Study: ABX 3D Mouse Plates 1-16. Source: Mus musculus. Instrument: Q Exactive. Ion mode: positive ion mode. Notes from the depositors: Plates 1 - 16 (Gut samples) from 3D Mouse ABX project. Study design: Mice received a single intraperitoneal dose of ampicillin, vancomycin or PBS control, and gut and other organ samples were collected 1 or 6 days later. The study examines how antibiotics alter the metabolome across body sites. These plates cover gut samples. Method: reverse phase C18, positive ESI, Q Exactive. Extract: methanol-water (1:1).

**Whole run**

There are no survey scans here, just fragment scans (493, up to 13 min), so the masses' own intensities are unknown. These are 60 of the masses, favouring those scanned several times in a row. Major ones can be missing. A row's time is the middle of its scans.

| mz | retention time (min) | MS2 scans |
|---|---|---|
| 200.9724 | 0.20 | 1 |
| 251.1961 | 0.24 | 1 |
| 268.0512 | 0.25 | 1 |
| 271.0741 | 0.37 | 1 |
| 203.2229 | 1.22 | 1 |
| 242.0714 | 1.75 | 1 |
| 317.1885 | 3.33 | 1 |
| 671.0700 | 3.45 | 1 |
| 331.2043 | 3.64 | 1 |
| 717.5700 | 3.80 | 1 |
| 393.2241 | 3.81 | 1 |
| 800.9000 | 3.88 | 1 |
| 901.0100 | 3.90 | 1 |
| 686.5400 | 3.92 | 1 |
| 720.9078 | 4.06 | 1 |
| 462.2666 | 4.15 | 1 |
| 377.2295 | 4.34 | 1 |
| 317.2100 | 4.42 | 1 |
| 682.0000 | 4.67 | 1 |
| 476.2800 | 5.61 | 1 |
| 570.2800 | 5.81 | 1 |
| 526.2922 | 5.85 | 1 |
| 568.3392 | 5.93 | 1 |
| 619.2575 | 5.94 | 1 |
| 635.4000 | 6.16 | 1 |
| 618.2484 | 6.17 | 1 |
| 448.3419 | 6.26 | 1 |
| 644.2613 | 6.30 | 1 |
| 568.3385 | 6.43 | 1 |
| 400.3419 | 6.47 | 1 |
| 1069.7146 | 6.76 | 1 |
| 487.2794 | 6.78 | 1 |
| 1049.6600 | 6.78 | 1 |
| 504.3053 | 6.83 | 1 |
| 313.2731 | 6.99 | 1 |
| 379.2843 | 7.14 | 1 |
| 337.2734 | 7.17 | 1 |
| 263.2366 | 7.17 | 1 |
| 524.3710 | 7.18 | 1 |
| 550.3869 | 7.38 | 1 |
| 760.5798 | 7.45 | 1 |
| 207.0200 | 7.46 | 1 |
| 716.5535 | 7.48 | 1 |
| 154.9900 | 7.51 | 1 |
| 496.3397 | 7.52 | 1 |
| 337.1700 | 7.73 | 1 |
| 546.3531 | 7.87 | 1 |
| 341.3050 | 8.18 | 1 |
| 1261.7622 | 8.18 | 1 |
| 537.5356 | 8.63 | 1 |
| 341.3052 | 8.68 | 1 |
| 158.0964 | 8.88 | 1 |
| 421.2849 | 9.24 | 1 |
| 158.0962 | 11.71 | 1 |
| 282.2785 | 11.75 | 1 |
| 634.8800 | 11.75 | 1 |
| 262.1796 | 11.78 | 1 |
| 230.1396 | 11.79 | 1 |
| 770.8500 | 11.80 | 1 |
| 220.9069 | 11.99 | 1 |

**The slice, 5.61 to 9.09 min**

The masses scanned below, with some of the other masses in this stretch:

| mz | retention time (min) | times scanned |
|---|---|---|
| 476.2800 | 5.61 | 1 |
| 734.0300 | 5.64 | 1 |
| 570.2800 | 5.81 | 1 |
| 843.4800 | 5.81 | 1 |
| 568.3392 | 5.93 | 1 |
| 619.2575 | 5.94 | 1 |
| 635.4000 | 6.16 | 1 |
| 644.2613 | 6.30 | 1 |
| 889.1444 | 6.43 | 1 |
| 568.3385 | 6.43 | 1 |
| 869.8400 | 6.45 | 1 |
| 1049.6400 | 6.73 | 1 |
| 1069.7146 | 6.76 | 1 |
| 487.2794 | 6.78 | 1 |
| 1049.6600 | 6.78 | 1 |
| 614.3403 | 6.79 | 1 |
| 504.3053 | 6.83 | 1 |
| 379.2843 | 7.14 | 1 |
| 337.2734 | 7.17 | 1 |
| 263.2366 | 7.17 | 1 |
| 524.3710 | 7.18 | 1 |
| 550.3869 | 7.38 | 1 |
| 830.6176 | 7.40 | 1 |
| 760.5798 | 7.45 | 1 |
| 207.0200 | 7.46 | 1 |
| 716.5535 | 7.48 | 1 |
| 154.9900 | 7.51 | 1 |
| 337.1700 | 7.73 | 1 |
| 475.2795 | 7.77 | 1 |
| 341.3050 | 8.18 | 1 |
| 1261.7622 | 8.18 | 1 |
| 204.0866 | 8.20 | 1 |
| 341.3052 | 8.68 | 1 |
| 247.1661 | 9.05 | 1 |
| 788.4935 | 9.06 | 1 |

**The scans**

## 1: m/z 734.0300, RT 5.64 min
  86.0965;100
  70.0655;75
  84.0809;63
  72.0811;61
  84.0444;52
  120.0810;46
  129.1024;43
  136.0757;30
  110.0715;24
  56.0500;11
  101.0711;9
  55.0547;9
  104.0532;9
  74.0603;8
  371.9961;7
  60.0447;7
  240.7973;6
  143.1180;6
Small ions: 143.1180 C7H15N2O+, 136.0757 C8H10NO+, 129.1024 C6H13N2O+, 120.0810 C8H10N+, 110.0715 C5H8N3+, 101.0711 C4H9N2O+, 86.0965 C5H12N+, 84.0809 C5H10N+, 84.0444 C4H6NO+, 74.0603 C3H8NO+, 72.0811 C4H10N+, 70.0655 C4H8N+, 60.0447 C2H6NO+, 56.0500 C3H6N+, 55.0547 C4H7+.

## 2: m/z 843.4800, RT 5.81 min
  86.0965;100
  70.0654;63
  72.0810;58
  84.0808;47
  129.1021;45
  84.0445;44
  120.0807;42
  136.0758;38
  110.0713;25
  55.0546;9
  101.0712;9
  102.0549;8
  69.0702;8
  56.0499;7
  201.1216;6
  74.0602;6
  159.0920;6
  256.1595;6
Small ions: 159.0920 C10H11N2+, 136.0758 C8H10NO+, 129.1021 C6H13N2O+, 120.0807 C8H10N+, 110.0713 C5H8N3+, 102.0549 C4H8NO2+, 101.0712 C4H9N2O+, 86.0965 C5H12N+, 84.0808 C5H10N+, 84.0445 C4H6NO+, 74.0602 C3H8NO+, 72.0810 C4H10N+, 70.0654 C4H8N+, 69.0702 C5H9+, 56.0499 C3H6N+, 55.0546 C4H7+.

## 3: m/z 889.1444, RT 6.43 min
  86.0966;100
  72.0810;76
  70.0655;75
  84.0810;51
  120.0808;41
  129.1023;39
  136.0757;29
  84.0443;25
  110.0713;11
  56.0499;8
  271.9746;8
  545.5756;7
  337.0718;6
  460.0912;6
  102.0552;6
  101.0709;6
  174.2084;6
Small ions: 136.0757 C8H10NO+, 129.1023 C6H13N2O+, 120.0808 C8H10N+, 110.0713 C5H8N3+, 102.0552 C4H8NO2+, 101.0709 C4H9N2O+, 86.0966 C5H12N+, 84.0810 C5H10N+, 84.0443 C4H6NO+, 72.0810 C4H10N+, 70.0655 C4H8N+, 56.0499 C3H6N+.

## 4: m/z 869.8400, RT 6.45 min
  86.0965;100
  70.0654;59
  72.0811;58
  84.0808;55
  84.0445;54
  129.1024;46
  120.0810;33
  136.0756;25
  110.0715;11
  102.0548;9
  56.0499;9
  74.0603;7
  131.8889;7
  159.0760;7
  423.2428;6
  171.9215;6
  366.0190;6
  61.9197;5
Small ions: 159.0760 C6H11N2O3+, 136.0756 C8H10NO+, 129.1024 C6H13N2O+, 120.0810 C8H10N+, 110.0715 C5H8N3+, 102.0548 C4H8NO2+, 86.0965 C5H12N+, 84.0808 C5H10N+, 84.0445 C4H6NO+, 74.0603 C3H8NO+, 72.0811 C4H10N+, 70.0654 C4H8N+, 56.0499 C3H6N+.

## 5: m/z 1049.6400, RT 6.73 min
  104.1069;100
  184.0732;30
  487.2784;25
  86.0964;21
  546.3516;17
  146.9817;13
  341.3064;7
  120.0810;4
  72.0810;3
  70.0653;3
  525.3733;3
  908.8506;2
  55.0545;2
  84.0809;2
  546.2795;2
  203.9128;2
Best ion formula, uncertain: C49H99N2O17P2+. Confidence 0.54.
Assigned peaks: 86.0964 C5H12N+ | 104.1069 C5H14NO+ | 120.0810 C8H10N+ | 184.0732 C5H15NO4P+ | 487.2784 C20H44N2O9P+

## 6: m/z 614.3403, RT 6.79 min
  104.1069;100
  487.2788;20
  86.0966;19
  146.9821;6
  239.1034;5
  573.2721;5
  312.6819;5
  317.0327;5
Small ions: 104.1069 C5H14NO+, 86.0966 C5H12N+.

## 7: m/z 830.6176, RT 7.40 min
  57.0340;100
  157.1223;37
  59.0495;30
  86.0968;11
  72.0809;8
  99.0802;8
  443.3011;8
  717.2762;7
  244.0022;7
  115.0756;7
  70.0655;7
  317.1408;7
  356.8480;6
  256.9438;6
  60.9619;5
Likely formula C42H84O14 ([M+NH4]+, ion C42H88NO14+). Confidence 0.80.
Assigned peaks: 57.0340 C3H5O+ | 59.0495 C3H7O+ | 99.0802 C6H11O+ | 115.0756 C6H11O2+ | 157.1223 C9H17O2+ | 443.3011 C24H43O7+
Ranked candidates for C42H84O14 [M+NH4]+: C=CCOC(C)COC(C)COC(C)COC(C)COC(C)COC(C)COC(C)COC(C)COC(C)COC(C)COC(C)COC(C)COC(C)CO (in silico), p=15% | C=CCOCC(C)OCC(C)OCC(C)OCC(C)OCC(C)OCC(C)OCC(C)OCC(C)OCC(C)OCC(C)OCC(C)OCC(C)OCC(C)O (in silico), p=6% | not listed, p=79%

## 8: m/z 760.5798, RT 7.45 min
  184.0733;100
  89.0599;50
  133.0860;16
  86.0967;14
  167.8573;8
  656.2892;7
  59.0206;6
Small ions: 133.0860 C6H13O3+, 89.0599 C4H9O2+, 86.0967 C5H12N+.

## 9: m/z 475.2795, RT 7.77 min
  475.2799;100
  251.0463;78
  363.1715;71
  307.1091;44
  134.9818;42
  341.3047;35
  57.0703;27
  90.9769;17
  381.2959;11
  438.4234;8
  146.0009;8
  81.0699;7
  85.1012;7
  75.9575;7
Best ion formula, uncertain: C22H45NaO7P+.

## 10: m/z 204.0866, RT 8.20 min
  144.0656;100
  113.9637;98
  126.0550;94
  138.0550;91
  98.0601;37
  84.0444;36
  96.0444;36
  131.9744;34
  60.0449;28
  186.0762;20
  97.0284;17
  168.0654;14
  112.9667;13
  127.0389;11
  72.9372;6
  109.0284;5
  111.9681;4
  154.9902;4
Tentatively N-acetylglucosamine, CC(=O)NC1C(O)OC(CO)C(O)C1O (C8H15NO6, [M+H-H2O]+). Confidence 0.66.
Assigned peaks: 60.0449 C2H6NO+ | 84.0444 C4H6NO+ | 96.0444 C5H6NO+ | 97.0284 C5H5O2+ | 98.0601 C5H8NO+ | 109.0284 C6H5O2+ | 126.0550 C6H8NO2+ (C2H6O3 lost) | 127.0389 C6H7O3+ (C2H7NO2 lost) | 138.0550 C7H8NO2+ | 144.0656 C6H10NO3+ (C2H4O2 lost) | 168.0654 C8H10NO3+ (2 H2O lost) | 186.0762 C8H12NO4+ (H2O lost)
Ranked candidates for C8H15NO6 [M+H-H2O]+: N-acetylglucosamine, CC(=O)NC1C(O)OC(CO)C(O)C1O, p=66% | N-Acetyl-D-Mannosamine, CC(=O)NC(C=O)C(O)C(O)C(O)CO, p=5% | not listed, p=29%

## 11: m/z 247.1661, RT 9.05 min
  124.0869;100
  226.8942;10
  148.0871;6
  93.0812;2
The ion is C12H19N6+. A better scan would help confirm this. Confidence 0.96.
Assigned peaks: 124.0869 C6H10N3+ | 148.0871 C8H10N3+ (C4H9N3 lost)

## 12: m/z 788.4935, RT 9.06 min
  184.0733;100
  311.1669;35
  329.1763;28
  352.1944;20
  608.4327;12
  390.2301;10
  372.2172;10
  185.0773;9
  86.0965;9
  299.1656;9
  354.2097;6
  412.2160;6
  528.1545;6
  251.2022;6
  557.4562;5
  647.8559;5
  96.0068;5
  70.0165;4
Neutral losses: C6H12O6 to 608.4327. Small ions: 86.0965 C5H12N+.

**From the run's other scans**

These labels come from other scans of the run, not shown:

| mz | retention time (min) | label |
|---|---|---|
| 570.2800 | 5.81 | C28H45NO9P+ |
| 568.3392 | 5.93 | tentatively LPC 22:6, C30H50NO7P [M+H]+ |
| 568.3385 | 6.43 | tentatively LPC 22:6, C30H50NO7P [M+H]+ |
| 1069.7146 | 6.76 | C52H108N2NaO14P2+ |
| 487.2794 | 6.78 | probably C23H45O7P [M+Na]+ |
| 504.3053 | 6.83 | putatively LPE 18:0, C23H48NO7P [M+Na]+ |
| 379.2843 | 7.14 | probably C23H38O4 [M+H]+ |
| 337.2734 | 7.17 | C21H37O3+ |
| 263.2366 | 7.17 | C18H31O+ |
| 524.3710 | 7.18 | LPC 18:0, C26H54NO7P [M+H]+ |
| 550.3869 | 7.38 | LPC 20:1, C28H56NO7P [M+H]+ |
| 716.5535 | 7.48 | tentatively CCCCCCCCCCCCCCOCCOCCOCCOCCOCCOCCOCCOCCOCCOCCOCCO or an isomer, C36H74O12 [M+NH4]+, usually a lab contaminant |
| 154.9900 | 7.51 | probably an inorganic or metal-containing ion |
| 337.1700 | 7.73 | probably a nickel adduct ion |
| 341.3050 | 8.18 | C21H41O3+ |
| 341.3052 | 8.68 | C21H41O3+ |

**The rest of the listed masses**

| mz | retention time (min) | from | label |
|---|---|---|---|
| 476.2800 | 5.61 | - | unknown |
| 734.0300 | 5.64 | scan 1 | unknown |
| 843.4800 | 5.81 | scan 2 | unknown |
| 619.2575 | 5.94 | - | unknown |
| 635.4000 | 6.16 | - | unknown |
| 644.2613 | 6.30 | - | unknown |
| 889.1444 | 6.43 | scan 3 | unknown |
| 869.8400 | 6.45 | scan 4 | unknown |
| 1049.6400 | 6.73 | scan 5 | tentatively C49H99N2O17P2+ |
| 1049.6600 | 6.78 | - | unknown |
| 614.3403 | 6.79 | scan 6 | unknown |
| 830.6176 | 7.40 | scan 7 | probably C42H84O14 [M+NH4]+ |
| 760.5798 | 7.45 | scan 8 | unknown |
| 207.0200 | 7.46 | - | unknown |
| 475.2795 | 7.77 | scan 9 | tentatively C22H45NaO7P+ |
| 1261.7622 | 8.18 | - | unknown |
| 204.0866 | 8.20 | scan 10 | tentatively N-acetylglucosamine, C8H15NO6 [M+H-H2O]+ |
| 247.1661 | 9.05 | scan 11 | probably C12H19N6+ |
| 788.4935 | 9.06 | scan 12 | unknown |